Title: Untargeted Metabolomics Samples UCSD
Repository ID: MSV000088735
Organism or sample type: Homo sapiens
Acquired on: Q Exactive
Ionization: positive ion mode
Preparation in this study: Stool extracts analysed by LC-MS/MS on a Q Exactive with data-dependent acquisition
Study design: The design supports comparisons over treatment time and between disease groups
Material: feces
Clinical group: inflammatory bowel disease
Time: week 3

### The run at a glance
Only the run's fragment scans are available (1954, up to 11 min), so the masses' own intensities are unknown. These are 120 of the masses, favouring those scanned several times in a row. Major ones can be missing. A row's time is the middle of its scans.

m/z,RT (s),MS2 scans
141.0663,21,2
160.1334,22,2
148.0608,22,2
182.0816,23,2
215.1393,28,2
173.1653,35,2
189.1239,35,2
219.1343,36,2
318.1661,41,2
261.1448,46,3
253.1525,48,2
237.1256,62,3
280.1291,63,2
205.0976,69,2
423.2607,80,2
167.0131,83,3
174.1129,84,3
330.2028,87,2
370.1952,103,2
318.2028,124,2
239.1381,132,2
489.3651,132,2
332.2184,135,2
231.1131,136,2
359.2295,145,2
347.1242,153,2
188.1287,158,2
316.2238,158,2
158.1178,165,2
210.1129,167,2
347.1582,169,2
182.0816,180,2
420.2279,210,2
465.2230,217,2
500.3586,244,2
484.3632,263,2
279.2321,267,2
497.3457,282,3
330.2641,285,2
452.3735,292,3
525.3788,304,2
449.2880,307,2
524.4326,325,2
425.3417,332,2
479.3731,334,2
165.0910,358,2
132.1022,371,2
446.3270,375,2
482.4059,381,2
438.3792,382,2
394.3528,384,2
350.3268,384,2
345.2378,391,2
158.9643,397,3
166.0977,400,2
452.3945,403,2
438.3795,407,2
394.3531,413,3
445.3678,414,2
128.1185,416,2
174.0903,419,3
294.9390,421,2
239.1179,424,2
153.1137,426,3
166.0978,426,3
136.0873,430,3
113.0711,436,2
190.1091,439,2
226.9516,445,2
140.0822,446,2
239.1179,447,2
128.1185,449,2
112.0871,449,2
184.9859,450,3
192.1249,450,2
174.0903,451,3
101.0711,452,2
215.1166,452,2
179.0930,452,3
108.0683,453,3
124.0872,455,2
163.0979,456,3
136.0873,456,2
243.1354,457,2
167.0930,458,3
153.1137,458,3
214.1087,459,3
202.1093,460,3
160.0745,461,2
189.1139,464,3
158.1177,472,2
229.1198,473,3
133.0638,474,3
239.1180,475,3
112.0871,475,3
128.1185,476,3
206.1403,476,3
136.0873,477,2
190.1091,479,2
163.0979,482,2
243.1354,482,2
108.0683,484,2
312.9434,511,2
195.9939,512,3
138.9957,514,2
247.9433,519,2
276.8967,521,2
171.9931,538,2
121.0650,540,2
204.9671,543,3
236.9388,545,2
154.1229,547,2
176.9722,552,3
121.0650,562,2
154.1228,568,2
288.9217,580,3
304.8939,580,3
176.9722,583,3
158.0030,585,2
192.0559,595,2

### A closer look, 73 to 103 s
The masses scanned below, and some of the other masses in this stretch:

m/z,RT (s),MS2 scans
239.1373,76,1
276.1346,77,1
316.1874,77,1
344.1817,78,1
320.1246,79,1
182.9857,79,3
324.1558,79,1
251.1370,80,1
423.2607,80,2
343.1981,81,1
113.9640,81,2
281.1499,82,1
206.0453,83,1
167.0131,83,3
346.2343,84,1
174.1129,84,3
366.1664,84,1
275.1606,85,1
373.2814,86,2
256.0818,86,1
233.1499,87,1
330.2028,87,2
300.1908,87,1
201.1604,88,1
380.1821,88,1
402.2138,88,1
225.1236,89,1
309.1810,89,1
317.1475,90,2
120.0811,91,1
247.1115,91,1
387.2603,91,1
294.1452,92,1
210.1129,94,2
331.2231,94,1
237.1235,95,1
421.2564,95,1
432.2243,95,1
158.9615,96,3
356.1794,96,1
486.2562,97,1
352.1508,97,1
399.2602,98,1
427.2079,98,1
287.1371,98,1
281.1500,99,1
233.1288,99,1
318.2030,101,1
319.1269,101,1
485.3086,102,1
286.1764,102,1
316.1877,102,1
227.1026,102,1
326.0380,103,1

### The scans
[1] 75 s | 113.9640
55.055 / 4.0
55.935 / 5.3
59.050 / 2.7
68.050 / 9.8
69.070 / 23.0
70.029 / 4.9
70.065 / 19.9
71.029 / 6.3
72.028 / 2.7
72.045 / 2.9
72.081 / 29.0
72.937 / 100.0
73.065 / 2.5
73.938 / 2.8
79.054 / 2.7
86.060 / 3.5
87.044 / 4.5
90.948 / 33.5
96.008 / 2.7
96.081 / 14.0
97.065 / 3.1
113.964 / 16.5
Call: Probably not a sample metabolite as such: iron adduct ion, FeC2H4NO+. Estimated probability 0.97.

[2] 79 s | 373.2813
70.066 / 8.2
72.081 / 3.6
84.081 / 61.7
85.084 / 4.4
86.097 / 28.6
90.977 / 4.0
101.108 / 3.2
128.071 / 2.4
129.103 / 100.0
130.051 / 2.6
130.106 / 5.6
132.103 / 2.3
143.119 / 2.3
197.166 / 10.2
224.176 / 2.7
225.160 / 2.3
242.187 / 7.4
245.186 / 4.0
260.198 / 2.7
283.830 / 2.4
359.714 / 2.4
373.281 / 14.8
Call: [M+H]+ of C18H36N4O4; a weak lead is Leu-Lys-Leu, CC(C)CC(N)C(=O)NC(CCCCN)C(=O)NC(CC(C)C)C(=O)O or something close to it. Estimated probability 0.52.
Assigned peaks:
- 70.066 C4H8N+
- 84.081 C5H10N+
- 86.097 C5H12N+
- 129.103 C6H13N2O+
- 197.166 C11H21N2O+
- 242.187 C12H24N3O2+
- 373.281 C18H37N4O4+ precursor

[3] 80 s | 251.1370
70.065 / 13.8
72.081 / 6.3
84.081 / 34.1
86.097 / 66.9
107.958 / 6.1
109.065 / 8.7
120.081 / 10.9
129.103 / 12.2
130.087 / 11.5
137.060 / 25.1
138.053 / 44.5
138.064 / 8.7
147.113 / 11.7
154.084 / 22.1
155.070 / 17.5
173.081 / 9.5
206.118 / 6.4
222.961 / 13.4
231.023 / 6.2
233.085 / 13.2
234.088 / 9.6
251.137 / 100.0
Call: Likely formula C11H20N2O3 ([M+Na]+, ion C11H20N2NaO3+). Estimated probability 0.88.
Structure candidates for C11H20N2O3 [M+Na]+, most likely first:
- Leucylproline, CC(C)CC(N)C(=O)N1CCCC1C(=O)O 15%
- Pro-ile, CCC(C)C(NC(=O)C1CCCN1)C(=O)O 5%
- H-Ile-Pro-OH, CCC(C)C(N)C(=O)N1CCCC1C(=O)O 5%
- something else 75%
Assigned peaks:
- 70.065 C4H8N+
- 72.081 C4H10N+
- 84.081 C5H10N+
- 86.097 C5H12N+
- 109.065 C7H9O+
- 120.081 C8H10N+
- 129.103 C6H13N2O+
- 130.087 C6H12NO2+
- 137.060 C8H9O2+
- 138.053 C5H9NNaO2+
- 147.113 C6H15N2O2+
- 154.084 C6H13NNaO2+
- 155.070 C8H11O3+
- 251.137 C11H20N2NaO3+ precursor

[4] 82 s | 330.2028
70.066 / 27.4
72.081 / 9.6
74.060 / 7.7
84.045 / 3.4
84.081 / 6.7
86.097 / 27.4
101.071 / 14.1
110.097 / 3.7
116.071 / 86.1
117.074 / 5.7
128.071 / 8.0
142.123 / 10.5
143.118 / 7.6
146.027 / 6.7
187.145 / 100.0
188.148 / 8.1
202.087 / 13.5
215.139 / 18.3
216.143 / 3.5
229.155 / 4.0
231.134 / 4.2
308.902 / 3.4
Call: Likely formula C15H27N3O5 ([M+H]+, ion C15H28N3O5+). Estimated probability 0.98. Class: Carboxylic acids and derivatives.
Structure candidates for C15H27N3O5 [M+H]+, most likely first:
- Thr-Ile-Pro, CCC(C)C(NC(=O)C(N)C(C)O)C(=O)N1CCCC1C(=O)O 17%
- Thr-Leu-Pro, CC(C)CC(NC(=O)C(N)C(C)O)C(=O)N1CCCC1C(=O)O 9%
- something else 74%
Assigned peaks:
- 70.066 C4H8N+
- 72.081 C4H10N+
- 74.060 C3H8NO+
- 84.081 C5H10N+
- 86.097 C5H12N+
- 101.071 C4H9N2O+
- 116.071 C5H10NO2+
- 128.071 C6H10NO2+
- 142.123 C8H16NO+
- 143.118 C7H15N2O+
- 187.145 C9H19N2O2+
- 202.087 C12H12NO2+
- 215.139 C10H19N2O3+
- 229.155 C11H21N2O3+
- 231.134 C10H19N2O4+

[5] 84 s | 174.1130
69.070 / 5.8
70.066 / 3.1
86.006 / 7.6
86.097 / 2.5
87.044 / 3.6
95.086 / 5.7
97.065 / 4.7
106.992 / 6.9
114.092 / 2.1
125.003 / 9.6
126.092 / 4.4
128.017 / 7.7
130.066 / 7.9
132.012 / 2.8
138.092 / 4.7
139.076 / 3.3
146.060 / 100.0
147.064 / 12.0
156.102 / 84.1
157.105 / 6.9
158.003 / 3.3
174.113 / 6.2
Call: Ion formula probably C8H16NO3+.

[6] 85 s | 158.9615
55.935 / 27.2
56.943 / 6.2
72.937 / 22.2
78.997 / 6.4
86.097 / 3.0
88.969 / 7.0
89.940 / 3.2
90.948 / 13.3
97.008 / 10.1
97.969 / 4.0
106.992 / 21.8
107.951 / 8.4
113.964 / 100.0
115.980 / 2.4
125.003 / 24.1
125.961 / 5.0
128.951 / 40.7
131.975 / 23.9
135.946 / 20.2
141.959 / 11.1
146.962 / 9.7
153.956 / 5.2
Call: Likely salt cluster ion. Estimated probability 0.80.

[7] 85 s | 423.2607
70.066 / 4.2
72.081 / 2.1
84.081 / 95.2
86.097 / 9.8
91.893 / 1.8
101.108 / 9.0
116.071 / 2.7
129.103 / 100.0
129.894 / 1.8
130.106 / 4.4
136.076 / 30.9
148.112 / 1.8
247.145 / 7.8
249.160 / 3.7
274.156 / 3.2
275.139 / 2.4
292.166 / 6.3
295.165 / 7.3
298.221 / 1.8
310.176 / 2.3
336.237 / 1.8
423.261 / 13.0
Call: Likely formula C21H34N4O5 ([M+H]+, ion C21H35N4O5+). Estimated probability 0.97.
Assigned peaks:
- 70.066 C4H8N+
- 84.081 C5H10N+
- 86.097 C5H12N+
- 101.108 C5H13N2+
- 129.103 C6H13N2O+
- 136.076 C8H10NO+
- 247.145 C14H19N2O2+
- 292.166 C15H22N3O3+
- 295.165 C15H23N2O4+
- 423.261 C21H35N4O5+ precursor

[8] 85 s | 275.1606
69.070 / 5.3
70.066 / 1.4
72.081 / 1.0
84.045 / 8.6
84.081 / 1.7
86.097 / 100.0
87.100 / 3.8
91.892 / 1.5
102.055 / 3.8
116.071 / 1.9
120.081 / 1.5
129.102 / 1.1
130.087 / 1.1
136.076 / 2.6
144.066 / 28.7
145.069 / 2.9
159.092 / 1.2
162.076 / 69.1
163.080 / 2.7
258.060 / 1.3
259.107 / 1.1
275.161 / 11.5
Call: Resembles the [M+H]+ spectrum of Leu-Glu (CC(C)CC(N)C(=O)NC(CCC(=O)O)C(=O)O, m/z 261.1445); the precursor differs by +CH2. That gives C12H22N2O5 ([M+H]+). Suggests one more CH2 (methylated form or homolog). Treat the relationship as a lead only.
Assigned peaks:
- 69.070 C5H9+
- 70.066 C4H8N+
- 72.081 C4H10N+
- 84.045 C4H6NO+
- 84.081 C5H10N+
- 86.097 C5H12N+
- 102.055 C4H8NO2+
- 116.071 C5H10NO2+
- 129.102 C6H13N2O+
- 130.087 C6H12NO2+
- 136.076 C8H10NO+
- 144.066 C6H10NO3+
- 162.076 C6H12NO4+
- 275.161 C12H23N2O5+ precursor

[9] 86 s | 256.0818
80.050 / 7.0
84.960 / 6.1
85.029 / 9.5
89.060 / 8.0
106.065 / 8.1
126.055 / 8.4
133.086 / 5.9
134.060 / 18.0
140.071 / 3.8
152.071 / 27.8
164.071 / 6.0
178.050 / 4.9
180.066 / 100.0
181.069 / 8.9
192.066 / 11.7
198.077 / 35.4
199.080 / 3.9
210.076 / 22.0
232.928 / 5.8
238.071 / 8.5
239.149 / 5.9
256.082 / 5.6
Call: Likely formula C11H13NO6 ([M+H]+, ion C11H14NO6+). Estimated probability 0.98.
Assigned peaks:
- 80.050 C5H6N+
- 85.029 C4H5O2+
- 89.060 C4H9O2+
- 106.065 C7H8N+
- 126.055 C6H8NO2+
- 134.060 C8H8NO+
- 152.071 C8H10NO2+
- 164.071 C9H10NO2+
- 178.050 C9H8NO3+
- 180.066 C9H10NO3+
- 192.066 C10H10NO3+
- 198.077 C9H12NO4+
- 210.076 C10H12NO4+
- 238.071 C11H12NO5+
- 256.082 C11H14NO6+ precursor

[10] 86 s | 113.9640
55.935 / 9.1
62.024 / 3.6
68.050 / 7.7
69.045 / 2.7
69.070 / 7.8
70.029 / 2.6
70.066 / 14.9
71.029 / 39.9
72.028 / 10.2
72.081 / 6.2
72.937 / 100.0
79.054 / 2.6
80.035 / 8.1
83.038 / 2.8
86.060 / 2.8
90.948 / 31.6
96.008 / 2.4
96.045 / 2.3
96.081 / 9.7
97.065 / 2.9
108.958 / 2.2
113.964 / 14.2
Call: Probably not a sample metabolite as such: iron adduct ion, FeC2H4NO+. Estimated probability 0.97.

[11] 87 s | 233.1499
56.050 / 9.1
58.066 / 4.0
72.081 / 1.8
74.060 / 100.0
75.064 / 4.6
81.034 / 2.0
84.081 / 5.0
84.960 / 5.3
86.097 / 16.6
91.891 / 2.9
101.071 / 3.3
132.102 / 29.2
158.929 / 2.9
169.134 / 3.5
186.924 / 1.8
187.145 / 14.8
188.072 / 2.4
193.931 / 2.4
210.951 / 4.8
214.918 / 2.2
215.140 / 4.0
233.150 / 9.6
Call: Likely formula C10H20N2O4 ([M+H]+, ion C10H21N2O4+). Estimated probability 0.97. Class: Carboxylic acids and derivatives.
Assigned peaks:
- 56.050 C3H6N+
- 58.066 C3H8N+
- 74.060 C3H8NO+
- 84.081 C5H10N+
- 86.097 C5H12N+
- 132.102 C6H14NO2+
- 187.145 C9H19N2O2+
- 233.150 C10H21N2O4+ precursor

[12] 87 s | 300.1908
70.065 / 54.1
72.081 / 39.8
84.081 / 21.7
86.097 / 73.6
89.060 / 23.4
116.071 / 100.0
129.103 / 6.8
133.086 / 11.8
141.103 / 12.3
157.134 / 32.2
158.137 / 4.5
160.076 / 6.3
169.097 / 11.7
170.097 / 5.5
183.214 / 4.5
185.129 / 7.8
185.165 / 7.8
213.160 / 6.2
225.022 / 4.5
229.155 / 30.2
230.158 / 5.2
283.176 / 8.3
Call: Likely formula C14H25N3O4 ([M+H]+, ion C14H26N3O4+). Estimated probability 0.96.
Structure candidates for C14H25N3O4 [M+H]+, most likely first:
- Ala-Ile-Pro, CCC(C)C(NC(=O)C(C)N)C(=O)N1CCCC1C(=O)O 50%
- Ala-Leu-Pro, CC(C)CC(NC(=O)C(C)N)C(=O)N1CCCC1C(=O)O 4%
- Leu-Ala-Pro, CC(C)CC(N)C(=O)NC(C)C(=O)N1CCCC1C(=O)O 3%
- something else 43%
Assigned peaks:
- 70.065 C4H8N+
- 72.081 C4H10N+
- 84.081 C5H10N+
- 86.097 C5H12N+
- 116.071 C5H10NO2+
- 129.103 C6H13N2O+
- 141.103 C7H13N2O+
- 157.134 C8H17N2O+
- 160.076 C10H10NO+
- 169.097 C8H13N2O2+
- 170.097 C12H12N+
- 185.129 C9H17N2O2+
- 185.165 C10H21N2O+
- 213.160 C11H21N2O2+
- 229.155 C11H21N2O3+

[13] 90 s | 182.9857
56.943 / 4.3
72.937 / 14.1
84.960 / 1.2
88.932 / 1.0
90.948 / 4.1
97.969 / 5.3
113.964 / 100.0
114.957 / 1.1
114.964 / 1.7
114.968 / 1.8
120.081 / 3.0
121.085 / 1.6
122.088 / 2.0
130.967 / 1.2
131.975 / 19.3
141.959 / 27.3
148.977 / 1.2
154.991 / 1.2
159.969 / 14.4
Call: Likely inorganic or metal-containing ion. Estimated probability 0.80.

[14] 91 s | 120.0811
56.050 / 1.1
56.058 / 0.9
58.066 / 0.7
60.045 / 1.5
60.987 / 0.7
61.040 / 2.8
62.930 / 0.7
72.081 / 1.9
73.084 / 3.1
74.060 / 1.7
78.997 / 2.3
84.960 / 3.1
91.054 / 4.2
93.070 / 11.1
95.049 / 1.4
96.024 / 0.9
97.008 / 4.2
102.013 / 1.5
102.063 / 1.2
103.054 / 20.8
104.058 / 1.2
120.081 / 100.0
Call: Ion formula C8H10N+; adduct and structure open. Possibly formed in the source. Estimated probability 0.92.
Assigned peaks:
- 56.050 C3H6N+
- 91.054 C7H7+
- 93.070 C7H9+
- 103.054 C8H7+
- 120.081 C8H10N+ precursor

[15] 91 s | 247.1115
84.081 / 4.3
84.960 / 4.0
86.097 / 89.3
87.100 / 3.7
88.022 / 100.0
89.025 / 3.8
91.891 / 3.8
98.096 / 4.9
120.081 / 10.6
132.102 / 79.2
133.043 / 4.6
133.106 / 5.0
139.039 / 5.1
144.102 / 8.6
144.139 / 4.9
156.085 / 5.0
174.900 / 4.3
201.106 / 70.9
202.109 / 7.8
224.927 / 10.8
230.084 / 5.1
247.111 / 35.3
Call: Likely formula C10H18N2O3S ([M+H]+, ion C10H19N2O3S+). Estimated probability 0.97.
Structure candidates for C10H18N2O3S [M+H]+, most likely first:
- 3-methyl-2-(1,3-thiazolidine-4-carbonylamino)pentanoic acid, CCC(C)C(NC(=O)C1CSCN1)C(=O)O 14%
- 4-methyl-2-(1,3-thiazolidine-4-carbonylamino)pentanoic acid, CC(C)CC(NC(=O)C1CSCN1)C(=O)O 5%
- something else 81%
Assigned peaks:
- 84.081 C5H10N+
- 86.097 C5H12N+
- 88.022 C3H6NS+
- 98.096 C6H12N+
- 120.081 C8H10N+
- 132.102 C6H14NO2+
- 133.043 C4H9N2OS+
- 139.039 C7H7O3+
- 144.102 C7H14NO2+
- 144.139 C8H18NO+
- 156.085 C8H14NS+
- 201.106 C9H17N2OS+
- 247.111 C10H19N2O3S+ precursor

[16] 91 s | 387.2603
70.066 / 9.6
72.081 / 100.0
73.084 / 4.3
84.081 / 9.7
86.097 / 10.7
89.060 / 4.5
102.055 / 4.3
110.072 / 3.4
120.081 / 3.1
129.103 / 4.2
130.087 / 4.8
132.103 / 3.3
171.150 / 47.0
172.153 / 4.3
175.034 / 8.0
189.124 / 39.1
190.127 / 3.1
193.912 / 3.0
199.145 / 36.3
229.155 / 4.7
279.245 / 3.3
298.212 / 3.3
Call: Likely formula C18H34N4O5 ([M+H]+, ion C18H35N4O5+). Estimated probability 0.97.
Structure candidates for C18H34N4O5 [M+H]+, most likely first:
- CC(NC(=O)C(NC(=O)C(NC(=O)C(N)C(C)C)C(C)C)C(C)C)C(=O)O (in silico) 14%
- something else 86%
Assigned peaks:
- 70.066 C4H8N+
- 72.081 C4H10N+
- 84.081 C5H10N+
- 86.097 C5H12N+
- 102.055 C4H8NO2+
- 129.103 C6H13N2O+
- 130.087 C6H12NO2+
- 171.150 C9H19N2O+
- 175.034 C5H7N2O5+
- 189.124 C8H17N2O3+
- 199.145 C10H19N2O2+
- 229.155 C11H21N2O3+

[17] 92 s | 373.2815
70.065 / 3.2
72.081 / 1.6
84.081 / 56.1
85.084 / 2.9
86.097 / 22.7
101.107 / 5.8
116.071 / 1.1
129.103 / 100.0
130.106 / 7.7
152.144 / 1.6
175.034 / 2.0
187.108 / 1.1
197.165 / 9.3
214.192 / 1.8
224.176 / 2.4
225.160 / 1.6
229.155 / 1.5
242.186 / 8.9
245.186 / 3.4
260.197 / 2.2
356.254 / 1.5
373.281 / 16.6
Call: [M+H]+ of C18H36N4O4; a weak lead is Leu-Lys-Leu, CC(C)CC(N)C(=O)NC(CCCCN)C(=O)NC(CC(C)C)C(=O)O or something close to it. Estimated probability 0.52. Class: Polypeptides.
Assigned peaks:
- 84.081 C5H10N+
- 86.097 C5H12N+
- 101.107 C5H13N2+
- 129.103 C6H13N2O+
- 197.165 C11H21N2O+
- 242.186 C12H24N3O2+
- 373.281 C18H37N4O4+ precursor

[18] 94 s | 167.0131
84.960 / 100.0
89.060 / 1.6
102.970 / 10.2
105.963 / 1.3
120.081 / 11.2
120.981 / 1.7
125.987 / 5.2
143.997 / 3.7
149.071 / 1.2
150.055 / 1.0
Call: Probably not a sample metabolite as such: calcium adduct ion, CaC5H7N2O2+. Estimated probability 0.86.

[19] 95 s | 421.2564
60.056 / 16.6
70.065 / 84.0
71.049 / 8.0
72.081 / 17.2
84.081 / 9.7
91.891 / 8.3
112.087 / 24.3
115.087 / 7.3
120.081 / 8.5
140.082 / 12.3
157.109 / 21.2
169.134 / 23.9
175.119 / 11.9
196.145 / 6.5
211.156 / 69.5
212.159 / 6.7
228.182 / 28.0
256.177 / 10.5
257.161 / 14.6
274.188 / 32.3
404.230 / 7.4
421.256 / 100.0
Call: Likely formula C20H32N6O4 ([M+H]+, ion C20H33N6O4+). Estimated probability 0.98.
Structure candidates for C20H32N6O4 [M+H]+, most likely first:
- Arg-Val-Phe, CC(C)C(NC(=O)C(N)CCCN=C(N)N)C(=O)NC(Cc1ccccc1)C(=O)O 49%
- something else 51%
Assigned peaks:
- 70.065 C4H8N+
- 71.049 C4H7O+
- 72.081 C4H10N+
- 84.081 C5H10N+
- 112.087 C5H10N3+
- 115.087 C5H11N2O+
- 120.081 C8H10N+
- 140.082 C6H10N3O+
- 157.109 C6H13N4O+
- 169.134 C9H17N2O+
- 175.119 C6H15N4O2+
- 196.145 C10H18N3O+
- 211.156 C10H19N4O+
- 228.182 C10H22N5O+
- 256.177 C11H22N5O2+
- 257.161 C11H21N4O3+
- 274.188 C11H24N5O3+
- 404.230 C20H30N5O4+
- 421.256 C20H33N6O4+ precursor

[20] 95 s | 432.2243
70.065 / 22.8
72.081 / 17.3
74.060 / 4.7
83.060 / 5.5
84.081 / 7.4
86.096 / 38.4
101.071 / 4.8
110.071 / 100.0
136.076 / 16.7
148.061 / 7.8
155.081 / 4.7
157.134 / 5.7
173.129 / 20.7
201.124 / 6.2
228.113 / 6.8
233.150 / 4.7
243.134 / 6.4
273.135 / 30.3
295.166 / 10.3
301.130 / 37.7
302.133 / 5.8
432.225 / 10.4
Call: [M+H]+ of C21H29N5O5; a weak lead is CCC(C)C(NC(=O)C(Cc1ccc(O)cc1)NC(=O)C(N)Cc1cnc[nH]1)C(=O)O or something close to it. Estimated probability 0.52.
Structure candidates for C21H29N5O5 [M+H]+, most likely first:
- CCC(C)C(NC(=O)C(Cc1ccc(O)cc1)NC(=O)C(N)Cc1cnc[nH]1)C(=O)O 6%
- CC(C)CC(NC(=O)C(Cc1ccc(O)cc1)NC(=O)C(N)Cc1cnc[nH]1)C(=O)O 6%
- something else 88%
Assigned peaks:
- 70.065 C4H8N+
- 72.081 C4H10N+
- 74.060 C3H8NO+
- 83.060 C4H7N2+
- 84.081 C5H10N+
- 86.096 C5H12N+
- 101.071 C4H9N2O+
- 110.071 C5H8N3+
- 136.076 C8H10NO+
- 148.061 C5H10NO4+
- 155.081 C7H11N2O2+
- 157.134 C8H17N2O+
- 173.129 C8H17N2O2+
- 201.124 C9H17N2O3+
- 228.113 C13H14N3O+
- 233.150 C10H21N2O4+
- 243.134 C11H19N2O4+
- 273.135 C14H17N4O2+
- 295.166 C15H23N2O4+
- 301.130 C15H17N4O3+
- 432.225 C21H30N5O5+ precursor

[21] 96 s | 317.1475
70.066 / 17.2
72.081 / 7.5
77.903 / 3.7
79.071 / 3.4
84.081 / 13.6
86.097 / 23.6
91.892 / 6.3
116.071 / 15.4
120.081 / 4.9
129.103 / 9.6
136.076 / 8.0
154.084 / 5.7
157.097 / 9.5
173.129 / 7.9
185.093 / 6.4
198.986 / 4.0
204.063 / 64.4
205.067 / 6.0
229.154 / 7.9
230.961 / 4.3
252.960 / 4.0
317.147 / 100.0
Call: [M+Na]+ of C15H22N2O4; a weak lead is H-Leu-Tyr-OH, CC(C)CC(N)C(=O)NC(Cc1ccc(O)cc1)C(=O)O or something close to it. Estimated probability 0.69. Class: Carboxylic acids and derivatives.
Assigned peaks:
- 70.066 C4H8N+
- 72.081 C4H10N+
- 84.081 C5H10N+
- 86.097 C5H12N+
- 116.071 C5H10NO2+
- 120.081 C8H10N+
- 129.103 C6H13N2O+
- 136.076 C8H10NO+
- 154.084 C6H13NNaO2+
- 157.097 C7H13N2O2+
- 173.129 C8H17N2O2+
- 185.093 C8H13N2O3+
- 204.063 C9H11NNaO3+
- 229.154 C11H21N2O3+
- 317.147 C15H22N2NaO4+ precursor

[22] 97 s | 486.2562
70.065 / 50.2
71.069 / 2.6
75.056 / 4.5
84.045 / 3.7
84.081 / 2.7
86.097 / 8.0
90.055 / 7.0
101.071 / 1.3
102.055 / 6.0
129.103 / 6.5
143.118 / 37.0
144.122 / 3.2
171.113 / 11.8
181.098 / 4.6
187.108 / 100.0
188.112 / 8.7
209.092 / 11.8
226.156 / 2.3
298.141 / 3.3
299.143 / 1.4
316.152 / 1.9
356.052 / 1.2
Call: Likely formula C21H35N5O8 ([M+H]+, ion C21H36N5O8+). Estimated probability 0.99.
Assigned peaks:
- 70.065 C4H8N+
- 75.056 C2H7N2O+
- 86.097 C5H12N+
- 90.055 C3H8NO2+
- 102.055 C4H8NO2+
- 129.103 C6H13N2O+
- 143.118 C7H15N2O+
- 171.113 C8H15N2O2+
- 181.098 C9H13N2O2+
- 187.108 C8H15N2O3+
- 209.092 C10H13N2O3+

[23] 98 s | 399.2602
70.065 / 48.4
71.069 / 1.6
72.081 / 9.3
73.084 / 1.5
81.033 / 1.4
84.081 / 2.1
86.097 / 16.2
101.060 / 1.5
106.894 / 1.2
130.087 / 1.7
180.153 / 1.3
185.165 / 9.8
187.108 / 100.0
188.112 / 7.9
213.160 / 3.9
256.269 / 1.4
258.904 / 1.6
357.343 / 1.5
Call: Likely formula C19H34N4O5 ([M+H]+, ion C19H35N4O5+). Estimated probability 0.99.
Structure candidates for C19H34N4O5 [M+H]+, most likely first:
- CC(C)CC(N)C(=O)NC(C(=O)N1CCCC1C(=O)NC(C)C(=O)O)C(C)C (in silico) 6%
- CCC(C)C(N)C(=O)NC(C(=O)N1CCCC1C(=O)NC(C)C(=O)O)C(C)C (in silico) 4%
- CCC(C)C(NC(=O)C(N)C(C)C)C(=O)N1CCCC1C(=O)NC(C)C(=O)O (in silico) 4%
- something else 86%
Assigned peaks:
- 70.065 C4H8N+
- 72.081 C4H10N+
- 86.097 C5H12N+
- 185.165 C10H21N2O+
- 187.108 C8H15N2O3+

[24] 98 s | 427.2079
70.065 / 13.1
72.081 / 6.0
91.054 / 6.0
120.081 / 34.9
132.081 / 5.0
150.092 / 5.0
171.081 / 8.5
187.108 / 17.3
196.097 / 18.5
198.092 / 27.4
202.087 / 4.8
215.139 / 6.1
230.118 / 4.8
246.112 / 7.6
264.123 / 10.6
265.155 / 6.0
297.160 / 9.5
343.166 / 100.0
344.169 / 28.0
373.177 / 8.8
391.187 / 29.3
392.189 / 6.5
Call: Likely formula C20H30N2O8 ([M+H]+, ion C20H31N2O8+). Estimated probability 0.96.
Structure candidates for C20H30N2O8 [M+H]+, most likely first:
- CC(C)C(NC(=O)C(Cc1ccccc1)NCC(=O)C(O)C(O)C(O)CO)C(=O)O (in silico) 13%
- something else 87%
Assigned peaks:
- 70.065 C4H8N+
- 72.081 C4H10N+
- 91.054 C7H7+
- 120.081 C8H10N+
- 132.081 C9H10N+
- 150.092 C9H12NO+
- 171.081 C12H11O+
- 187.108 C8H15N2O3+
- 196.097 C10H14NO3+
- 198.092 C13H12NO+
- 202.087 C12H12NO2+
- 215.139 C10H19N2O3+
- 230.118 C14H16NO2+
- 246.112 C14H16NO3+
- 264.123 C14H18NO4+
- 265.155 C14H21N2O3+
- 297.160 C18H21N2O2+
- 343.166 C19H23N2O4+
- 373.177 C20H25N2O5+
- 391.187 C20H27N2O6+

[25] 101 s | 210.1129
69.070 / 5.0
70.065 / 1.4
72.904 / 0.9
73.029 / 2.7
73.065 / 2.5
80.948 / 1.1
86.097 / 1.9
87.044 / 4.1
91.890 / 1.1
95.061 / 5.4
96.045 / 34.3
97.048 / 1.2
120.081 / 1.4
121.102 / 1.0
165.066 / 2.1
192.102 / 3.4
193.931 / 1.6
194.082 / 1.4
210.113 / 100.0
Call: Ion formula C11H16NO3+; adduct and structure open. Estimated probability 0.99.
Assigned peaks:
- 69.070 C5H9+
- 70.065 C4H8N+
- 73.029 C3H5O2+
- 73.065 C4H9O+
- 86.097 C5H12N+
- 87.044 C4H7O2+
- 96.045 C5H6NO+
- 120.081 C8H10N+
- 192.102 C11H14NO2+
- 210.113 C11H16NO3+ precursor

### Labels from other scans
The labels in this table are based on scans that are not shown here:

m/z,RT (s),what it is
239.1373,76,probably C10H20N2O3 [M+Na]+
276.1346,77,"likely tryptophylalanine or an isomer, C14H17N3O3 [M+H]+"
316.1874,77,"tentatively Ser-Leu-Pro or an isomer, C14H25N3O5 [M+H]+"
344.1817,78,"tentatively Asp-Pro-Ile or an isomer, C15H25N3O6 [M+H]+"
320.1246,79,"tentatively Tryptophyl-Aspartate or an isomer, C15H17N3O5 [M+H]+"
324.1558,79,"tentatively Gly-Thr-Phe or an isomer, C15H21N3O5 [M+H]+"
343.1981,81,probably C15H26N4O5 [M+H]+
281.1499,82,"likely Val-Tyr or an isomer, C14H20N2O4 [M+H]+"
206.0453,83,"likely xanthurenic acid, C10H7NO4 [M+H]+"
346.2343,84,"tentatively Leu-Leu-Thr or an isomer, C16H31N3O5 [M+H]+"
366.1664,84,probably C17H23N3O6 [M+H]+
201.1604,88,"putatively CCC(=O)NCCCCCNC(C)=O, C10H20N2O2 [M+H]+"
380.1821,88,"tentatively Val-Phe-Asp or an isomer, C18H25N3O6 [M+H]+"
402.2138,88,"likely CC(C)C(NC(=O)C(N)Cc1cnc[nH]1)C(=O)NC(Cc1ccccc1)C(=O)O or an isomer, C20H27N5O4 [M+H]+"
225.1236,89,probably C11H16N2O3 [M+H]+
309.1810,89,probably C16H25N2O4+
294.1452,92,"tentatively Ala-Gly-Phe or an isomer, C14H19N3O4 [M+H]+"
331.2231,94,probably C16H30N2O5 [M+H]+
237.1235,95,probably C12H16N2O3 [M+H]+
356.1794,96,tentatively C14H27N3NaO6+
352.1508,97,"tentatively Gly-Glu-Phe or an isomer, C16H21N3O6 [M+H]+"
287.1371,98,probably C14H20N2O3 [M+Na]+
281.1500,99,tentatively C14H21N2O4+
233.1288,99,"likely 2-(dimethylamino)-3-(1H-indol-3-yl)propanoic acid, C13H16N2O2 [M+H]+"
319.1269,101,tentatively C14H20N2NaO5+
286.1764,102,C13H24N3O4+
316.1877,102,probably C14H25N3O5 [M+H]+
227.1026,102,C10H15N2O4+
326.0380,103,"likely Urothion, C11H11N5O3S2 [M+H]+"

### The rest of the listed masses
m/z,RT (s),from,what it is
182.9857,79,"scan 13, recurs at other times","probably an inorganic or metal-containing ion (perhaps background, or a peak's tail)"
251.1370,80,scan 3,probably C11H20N2O3 [M+Na]+
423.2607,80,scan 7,probably C21H34N4O5 [M+H]+
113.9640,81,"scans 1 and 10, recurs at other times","probably an iron adduct ion (perhaps background, or a peak's tail)"
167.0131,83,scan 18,probably a calcium adduct ion
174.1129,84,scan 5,tentatively C8H16NO3+
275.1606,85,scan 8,probably C12H22N2O5 [M+H]+
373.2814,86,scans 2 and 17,"tentatively Leu-Lys-Leu or an isomer, C18H36N4O4 [M+H]+"
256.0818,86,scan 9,probably C11H13NO6 [M+H]+
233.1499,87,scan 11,probably C10H20N2O4 [M+H]+
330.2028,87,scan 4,probably C15H27N3O5 [M+H]+
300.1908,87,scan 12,probably C14H25N3O4 [M+H]+
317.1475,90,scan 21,"tentatively H-Leu-Tyr-OH or an isomer, C15H22N2O4 [M+Na]+"
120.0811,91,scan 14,probably C8H10N+
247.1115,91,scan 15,probably C10H18N2O3S [M+H]+
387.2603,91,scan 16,probably C18H34N4O5 [M+H]+
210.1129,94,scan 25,C11H16NO3+
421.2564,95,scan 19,probably C20H32N6O4 [M+H]+
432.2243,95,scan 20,"tentatively CCC(C)C(NC(=O)C(Cc1ccc(O)cc1)NC(=O)C(N)Cc1cnc[nH]1)C(=O)O or an isomer, C21H29N5O5 [M+H]+"
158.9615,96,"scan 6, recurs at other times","probably a salt cluster ion (perhaps background, or a peak's tail)"
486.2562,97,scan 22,probably C21H35N5O8 [M+H]+
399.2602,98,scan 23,probably C19H34N4O5 [M+H]+
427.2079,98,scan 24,probably C20H30N2O8 [M+H]+
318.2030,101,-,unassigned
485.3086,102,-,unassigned